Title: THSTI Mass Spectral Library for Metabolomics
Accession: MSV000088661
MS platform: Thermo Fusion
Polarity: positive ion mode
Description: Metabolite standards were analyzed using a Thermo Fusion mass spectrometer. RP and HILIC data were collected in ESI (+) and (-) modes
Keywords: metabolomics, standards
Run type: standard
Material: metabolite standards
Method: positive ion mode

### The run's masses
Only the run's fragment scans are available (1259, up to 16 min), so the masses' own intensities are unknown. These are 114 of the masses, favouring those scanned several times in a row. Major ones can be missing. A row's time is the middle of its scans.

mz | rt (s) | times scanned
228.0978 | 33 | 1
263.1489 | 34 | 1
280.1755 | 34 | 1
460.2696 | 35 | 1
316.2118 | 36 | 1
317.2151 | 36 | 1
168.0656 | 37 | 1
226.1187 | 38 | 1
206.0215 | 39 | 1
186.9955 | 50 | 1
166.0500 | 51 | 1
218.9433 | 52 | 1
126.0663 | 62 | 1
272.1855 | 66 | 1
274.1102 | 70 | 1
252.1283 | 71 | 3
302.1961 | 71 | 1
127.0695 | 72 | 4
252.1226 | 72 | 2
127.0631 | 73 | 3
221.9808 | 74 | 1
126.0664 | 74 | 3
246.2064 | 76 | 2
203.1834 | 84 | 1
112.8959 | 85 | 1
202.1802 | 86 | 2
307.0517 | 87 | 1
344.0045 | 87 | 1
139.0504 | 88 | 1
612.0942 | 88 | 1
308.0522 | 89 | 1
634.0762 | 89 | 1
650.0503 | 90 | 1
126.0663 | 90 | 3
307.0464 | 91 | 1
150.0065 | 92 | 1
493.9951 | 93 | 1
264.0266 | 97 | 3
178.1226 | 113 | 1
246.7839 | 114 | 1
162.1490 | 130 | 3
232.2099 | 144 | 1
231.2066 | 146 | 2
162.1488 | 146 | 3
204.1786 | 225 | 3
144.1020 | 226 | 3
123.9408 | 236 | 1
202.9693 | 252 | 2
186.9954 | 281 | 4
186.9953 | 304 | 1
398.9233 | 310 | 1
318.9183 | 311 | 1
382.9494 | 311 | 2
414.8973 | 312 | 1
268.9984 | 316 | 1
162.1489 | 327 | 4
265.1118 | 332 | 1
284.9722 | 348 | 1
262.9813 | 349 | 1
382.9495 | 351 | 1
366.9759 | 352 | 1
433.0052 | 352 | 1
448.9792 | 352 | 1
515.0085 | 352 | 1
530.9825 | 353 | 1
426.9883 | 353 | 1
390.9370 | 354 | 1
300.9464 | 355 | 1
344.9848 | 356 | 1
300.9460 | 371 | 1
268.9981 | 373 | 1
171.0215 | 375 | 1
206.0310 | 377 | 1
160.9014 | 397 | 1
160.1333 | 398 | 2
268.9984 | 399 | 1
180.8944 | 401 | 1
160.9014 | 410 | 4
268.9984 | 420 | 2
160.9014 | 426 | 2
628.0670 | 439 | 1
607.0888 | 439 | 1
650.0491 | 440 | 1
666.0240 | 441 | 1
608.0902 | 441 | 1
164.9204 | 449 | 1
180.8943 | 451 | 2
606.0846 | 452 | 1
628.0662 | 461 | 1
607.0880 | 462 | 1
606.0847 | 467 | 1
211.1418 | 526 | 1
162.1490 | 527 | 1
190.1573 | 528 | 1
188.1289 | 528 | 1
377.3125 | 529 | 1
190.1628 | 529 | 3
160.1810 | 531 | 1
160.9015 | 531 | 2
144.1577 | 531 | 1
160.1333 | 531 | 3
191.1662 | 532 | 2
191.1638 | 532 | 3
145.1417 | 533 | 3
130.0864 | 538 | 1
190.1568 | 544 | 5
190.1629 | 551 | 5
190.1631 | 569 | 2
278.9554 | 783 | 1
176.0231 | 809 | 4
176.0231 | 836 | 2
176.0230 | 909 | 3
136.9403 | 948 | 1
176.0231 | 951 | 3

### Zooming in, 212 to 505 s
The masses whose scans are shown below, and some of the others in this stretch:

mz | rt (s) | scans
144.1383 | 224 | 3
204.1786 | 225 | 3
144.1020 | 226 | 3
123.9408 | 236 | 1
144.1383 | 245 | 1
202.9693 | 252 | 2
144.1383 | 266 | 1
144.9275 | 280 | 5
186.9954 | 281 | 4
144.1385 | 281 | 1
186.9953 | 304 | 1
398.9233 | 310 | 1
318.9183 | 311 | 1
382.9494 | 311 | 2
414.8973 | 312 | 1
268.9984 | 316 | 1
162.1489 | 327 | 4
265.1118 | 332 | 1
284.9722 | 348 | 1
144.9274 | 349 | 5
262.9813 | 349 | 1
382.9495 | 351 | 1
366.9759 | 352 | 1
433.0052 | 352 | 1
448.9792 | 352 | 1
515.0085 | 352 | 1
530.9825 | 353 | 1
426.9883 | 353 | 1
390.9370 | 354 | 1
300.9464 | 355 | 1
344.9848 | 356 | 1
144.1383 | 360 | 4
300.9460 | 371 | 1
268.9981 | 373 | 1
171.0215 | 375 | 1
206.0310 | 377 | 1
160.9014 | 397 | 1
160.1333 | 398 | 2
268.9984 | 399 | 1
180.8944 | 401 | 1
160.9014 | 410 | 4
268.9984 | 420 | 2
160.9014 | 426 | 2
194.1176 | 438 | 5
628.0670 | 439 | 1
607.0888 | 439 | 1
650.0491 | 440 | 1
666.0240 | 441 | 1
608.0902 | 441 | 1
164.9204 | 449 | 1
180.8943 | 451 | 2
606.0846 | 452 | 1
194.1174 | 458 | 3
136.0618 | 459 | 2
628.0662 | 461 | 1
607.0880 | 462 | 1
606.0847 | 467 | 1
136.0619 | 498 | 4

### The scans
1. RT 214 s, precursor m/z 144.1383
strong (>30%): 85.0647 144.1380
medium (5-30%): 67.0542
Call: The ion is C8H18NO+.
Peak formulas, by exact mass: 67.0542 C5H7+; 85.0647 C5H9O+; 144.1380 precursor

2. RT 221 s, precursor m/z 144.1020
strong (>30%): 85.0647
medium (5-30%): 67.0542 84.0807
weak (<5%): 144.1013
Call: The ion is C7H14NO2+.
Peak formulas, by exact mass: 67.0542 C5H7+; 84.0807 C5H10N+; 85.0647 C5H9O+; 144.1013 precursor

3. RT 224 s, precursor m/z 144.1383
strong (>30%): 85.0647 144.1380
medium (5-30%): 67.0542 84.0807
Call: The ion is C8H18NO+.
Peak formulas, by exact mass: 67.0542 C5H7+; 84.0807 C5H10N+; 85.0647 C5H9O+; 144.1380 precursor

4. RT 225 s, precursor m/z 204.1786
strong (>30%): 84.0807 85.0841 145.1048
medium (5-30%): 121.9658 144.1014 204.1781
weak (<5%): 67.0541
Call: Mass differences fit C3H9N to 145.1048. No formula scored well. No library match.

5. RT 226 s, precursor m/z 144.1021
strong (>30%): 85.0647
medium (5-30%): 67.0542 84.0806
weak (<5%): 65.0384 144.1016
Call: The ion is C7H14NO2+.
Peak formulas, by exact mass: 67.0542 C5H7+; 84.0806 C5H10N+; 85.0647 C5H9O+; 144.1016 precursor

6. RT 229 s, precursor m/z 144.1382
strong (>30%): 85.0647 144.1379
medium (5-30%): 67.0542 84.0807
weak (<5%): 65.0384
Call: The ion is C8H18NO+.
Peak formulas, by exact mass: 67.0542 C5H7+; 84.0807 C5H10N+; 85.0647 C5H9O+; 144.1379 precursor

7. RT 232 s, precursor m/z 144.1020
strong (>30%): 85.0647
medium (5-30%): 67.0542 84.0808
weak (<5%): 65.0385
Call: The ion is C7H14NO2+.
Peak formulas, by exact mass: 67.0542 C5H7+; 84.0808 C5H10N+; 85.0647 C5H9O+

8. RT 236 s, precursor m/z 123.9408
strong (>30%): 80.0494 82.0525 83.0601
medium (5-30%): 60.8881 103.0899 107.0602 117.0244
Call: No formula scored well. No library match.

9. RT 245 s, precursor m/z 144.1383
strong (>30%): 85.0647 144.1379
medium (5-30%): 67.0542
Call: The ion is C8H18NO+.
Peak formulas, by exact mass: 67.0542 C5H7+; 85.0647 C5H9O+; 144.1379 precursor

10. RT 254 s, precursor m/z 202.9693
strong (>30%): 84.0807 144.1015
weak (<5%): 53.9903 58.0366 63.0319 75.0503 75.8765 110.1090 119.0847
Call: No formula scored well. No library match.

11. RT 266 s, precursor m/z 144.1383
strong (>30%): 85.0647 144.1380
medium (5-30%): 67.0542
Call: The ion is C8H18NO+.
Peak formulas, by exact mass: 67.0542 C5H7+; 85.0647 C5H9O+; 144.1380 precursor

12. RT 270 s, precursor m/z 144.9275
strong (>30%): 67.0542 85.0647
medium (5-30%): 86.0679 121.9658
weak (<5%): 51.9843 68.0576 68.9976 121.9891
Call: No formula scored well. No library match.

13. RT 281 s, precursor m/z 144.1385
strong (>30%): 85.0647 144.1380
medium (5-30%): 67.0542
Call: The ion is C8H18NO+.
Peak formulas, by exact mass: 67.0542 C5H7+; 85.0647 C5H9O+; 144.1380 precursor

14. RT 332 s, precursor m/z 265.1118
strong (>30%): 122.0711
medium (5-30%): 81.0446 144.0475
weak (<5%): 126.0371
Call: The ion is C12H17N4OS+.
Peak formulas, by exact mass: 81.0446 C4H5N2+; 122.0711 C6H8N3+; 144.0475 C6H10NOS+

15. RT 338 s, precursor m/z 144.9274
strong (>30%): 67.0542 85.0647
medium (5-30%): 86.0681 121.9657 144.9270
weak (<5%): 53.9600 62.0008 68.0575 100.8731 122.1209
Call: No formula scored well. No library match.

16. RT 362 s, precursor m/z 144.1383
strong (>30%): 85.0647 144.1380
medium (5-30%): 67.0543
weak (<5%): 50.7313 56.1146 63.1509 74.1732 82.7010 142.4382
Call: The ion is C8H18NO+.
Peak formulas, by exact mass: 67.0543 C5H7+; 85.0647 C5H9O+; 144.1380 precursor

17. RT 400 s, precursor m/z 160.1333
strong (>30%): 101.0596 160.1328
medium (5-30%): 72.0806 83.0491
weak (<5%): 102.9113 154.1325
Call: The ion is C8H18NO2+.
Peak formulas, by exact mass: 72.0806 C4H10N+; 83.0491 C5H7O+; 101.0596 C5H9O2+; 160.1328 precursor

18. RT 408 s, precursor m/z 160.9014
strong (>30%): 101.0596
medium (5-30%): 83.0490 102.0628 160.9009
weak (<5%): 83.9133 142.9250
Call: No formula scored well. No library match.

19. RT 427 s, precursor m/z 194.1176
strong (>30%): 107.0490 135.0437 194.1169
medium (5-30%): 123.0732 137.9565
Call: The ion is C11H16NO2+.
Peak formulas, by exact mass: 107.0490 C7H7O+; 135.0437 C8H7O2+; 194.1169 precursor

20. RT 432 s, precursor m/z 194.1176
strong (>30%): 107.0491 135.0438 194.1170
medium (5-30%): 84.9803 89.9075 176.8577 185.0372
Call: The ion is C11H16NO2+.
Peak formulas, by exact mass: 107.0491 C7H7O+; 135.0438 C8H7O2+; 194.1170 precursor

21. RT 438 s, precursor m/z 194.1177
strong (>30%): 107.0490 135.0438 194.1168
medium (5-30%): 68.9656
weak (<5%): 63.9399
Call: The ion is C11H16NO2+.
Peak formulas, by exact mass: 107.0490 C7H7O+; 135.0438 C8H7O2+; 194.1168 precursor

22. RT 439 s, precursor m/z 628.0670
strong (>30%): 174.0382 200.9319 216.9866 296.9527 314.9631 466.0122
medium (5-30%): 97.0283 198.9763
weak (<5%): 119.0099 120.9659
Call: The ion is C16H25N5NaO16P2+.
Peak formulas, by exact mass: 97.0283 C5H5O2+; 198.9763 C5H5NaO5P+

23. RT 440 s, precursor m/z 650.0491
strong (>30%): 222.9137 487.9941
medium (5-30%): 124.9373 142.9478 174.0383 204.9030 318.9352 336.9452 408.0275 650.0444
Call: Likely inorganic or metal-containing ion.

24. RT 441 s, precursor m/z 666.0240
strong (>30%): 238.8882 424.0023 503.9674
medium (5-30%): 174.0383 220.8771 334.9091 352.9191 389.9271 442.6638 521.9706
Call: Likely inorganic or metal-containing ion.

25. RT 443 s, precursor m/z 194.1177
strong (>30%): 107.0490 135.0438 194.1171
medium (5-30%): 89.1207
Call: The ion is C11H16NO2+.
Peak formulas, by exact mass: 107.0490 C7H7O+; 135.0438 C8H7O2+; 194.1171 precursor

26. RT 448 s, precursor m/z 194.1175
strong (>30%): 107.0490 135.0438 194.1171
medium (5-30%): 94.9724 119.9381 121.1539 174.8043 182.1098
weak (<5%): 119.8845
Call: The ion is C11H16NO2+.
Peak formulas, by exact mass: 107.0490 C7H7O+; 135.0438 C8H7O2+; 194.1171 precursor

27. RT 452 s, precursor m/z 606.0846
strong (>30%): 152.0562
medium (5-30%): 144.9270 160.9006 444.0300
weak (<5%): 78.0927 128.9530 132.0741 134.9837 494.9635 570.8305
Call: Tentatively Guanosine diphosphate mannose, Nc1nc2c(ncn2C2OC(COP(=O)(O)OP(=O)(O)OC3OC(CO)C(O)C(O)C3O)C(O)C2O)c(=O)[nH]1 or a related isomer (C16H25N5O16P2, [M+H]+).

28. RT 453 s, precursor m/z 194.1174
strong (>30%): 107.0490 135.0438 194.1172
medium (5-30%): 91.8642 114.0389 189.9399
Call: The ion is C11H16NO2+.
Peak formulas, by exact mass: 107.0490 C7H7O+; 135.0438 C8H7O2+; 194.1172 precursor

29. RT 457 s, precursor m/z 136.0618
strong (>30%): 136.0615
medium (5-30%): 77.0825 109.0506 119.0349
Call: The ion is C5H6N5+.
Peak formulas, by exact mass: 109.0506 C4H5N4+; 119.0349 C5H3N4+; 136.0615 precursor

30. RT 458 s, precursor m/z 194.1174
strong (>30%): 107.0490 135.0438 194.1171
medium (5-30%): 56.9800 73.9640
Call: The ion is C11H16NO2+.
Peak formulas, by exact mass: 107.0490 C7H7O+; 135.0438 C8H7O2+; 194.1171 precursor

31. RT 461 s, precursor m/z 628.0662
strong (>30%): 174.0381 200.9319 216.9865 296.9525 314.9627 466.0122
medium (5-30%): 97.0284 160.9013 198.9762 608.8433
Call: The ion is C16H25N5NaO16P2+. Likely class: Purine nucleotides.
Peak formulas, by exact mass: 97.0284 C5H5O2+

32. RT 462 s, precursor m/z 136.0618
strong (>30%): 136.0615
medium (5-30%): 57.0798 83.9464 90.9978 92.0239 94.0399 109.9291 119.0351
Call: The ion is C5H6N5+.
Peak formulas, by exact mass: 92.0239 C4H2N3+; 94.0399 C4H4N3+; 119.0351 C5H3N4+; 136.0615 precursor

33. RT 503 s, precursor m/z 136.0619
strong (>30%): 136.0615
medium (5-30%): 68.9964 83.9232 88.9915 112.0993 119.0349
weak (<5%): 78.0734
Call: The ion is C5H6N5+.

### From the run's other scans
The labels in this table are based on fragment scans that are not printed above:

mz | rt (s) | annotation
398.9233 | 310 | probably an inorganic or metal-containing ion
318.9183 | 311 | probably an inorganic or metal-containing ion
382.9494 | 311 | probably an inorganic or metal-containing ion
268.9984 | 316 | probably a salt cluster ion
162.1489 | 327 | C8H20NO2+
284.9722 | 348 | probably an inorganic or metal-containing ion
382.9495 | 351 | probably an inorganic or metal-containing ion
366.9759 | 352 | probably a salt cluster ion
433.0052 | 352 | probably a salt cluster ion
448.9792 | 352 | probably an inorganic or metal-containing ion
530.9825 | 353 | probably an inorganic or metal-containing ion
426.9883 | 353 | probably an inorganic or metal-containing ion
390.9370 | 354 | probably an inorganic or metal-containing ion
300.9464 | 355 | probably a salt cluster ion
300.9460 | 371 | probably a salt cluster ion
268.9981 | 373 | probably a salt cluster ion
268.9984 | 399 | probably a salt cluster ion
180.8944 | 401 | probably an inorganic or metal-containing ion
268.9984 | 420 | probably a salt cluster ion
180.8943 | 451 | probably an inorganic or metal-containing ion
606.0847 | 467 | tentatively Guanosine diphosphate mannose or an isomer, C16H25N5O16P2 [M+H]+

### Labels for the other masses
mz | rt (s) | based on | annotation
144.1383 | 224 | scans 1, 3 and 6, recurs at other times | C8H18NO+ (perhaps background, or a peak's tail)
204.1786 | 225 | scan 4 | no label
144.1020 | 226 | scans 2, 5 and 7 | C7H14NO2+
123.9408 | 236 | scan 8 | no label
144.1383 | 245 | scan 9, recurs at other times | C8H18NO+ (perhaps background, or a peak's tail)
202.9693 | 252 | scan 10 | no label
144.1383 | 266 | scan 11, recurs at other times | C8H18NO+ (perhaps background, or a peak's tail)
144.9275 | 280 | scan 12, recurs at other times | no label (perhaps background, or a peak's tail)
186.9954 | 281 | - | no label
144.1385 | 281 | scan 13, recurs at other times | C8H18NO+ (perhaps background, or a peak's tail)
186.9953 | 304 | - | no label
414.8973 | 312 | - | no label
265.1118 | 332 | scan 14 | C12H17N4OS+
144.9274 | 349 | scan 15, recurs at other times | no label (perhaps background, or a peak's tail)
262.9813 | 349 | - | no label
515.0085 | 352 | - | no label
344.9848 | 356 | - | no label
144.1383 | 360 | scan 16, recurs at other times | C8H18NO+ (perhaps background, or a peak's tail)
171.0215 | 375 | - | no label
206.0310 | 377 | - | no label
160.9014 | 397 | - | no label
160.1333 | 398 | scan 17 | C8H18NO2+
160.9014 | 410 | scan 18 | no label
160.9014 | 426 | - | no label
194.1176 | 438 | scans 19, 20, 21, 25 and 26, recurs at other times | C11H16NO2+ (perhaps background, or a peak's tail)
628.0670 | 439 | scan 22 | C16H25N5NaO16P2+
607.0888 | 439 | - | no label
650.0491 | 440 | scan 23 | probably an inorganic or metal-containing ion
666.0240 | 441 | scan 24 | probably an inorganic or metal-containing ion
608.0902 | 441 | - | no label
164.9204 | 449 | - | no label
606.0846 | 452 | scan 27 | tentatively Guanosine diphosphate mannose or an isomer, C16H25N5O16P2 [M+H]+
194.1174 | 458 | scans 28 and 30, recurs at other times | C11H16NO2+ (perhaps background, or a peak's tail)
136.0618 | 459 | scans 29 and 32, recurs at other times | C5H6N5+ (perhaps background, or a peak's tail)
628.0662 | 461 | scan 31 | C16H25N5NaO16P2+
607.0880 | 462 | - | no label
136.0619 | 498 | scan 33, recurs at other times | probably C5H6N5+ (perhaps background, or a peak's tail)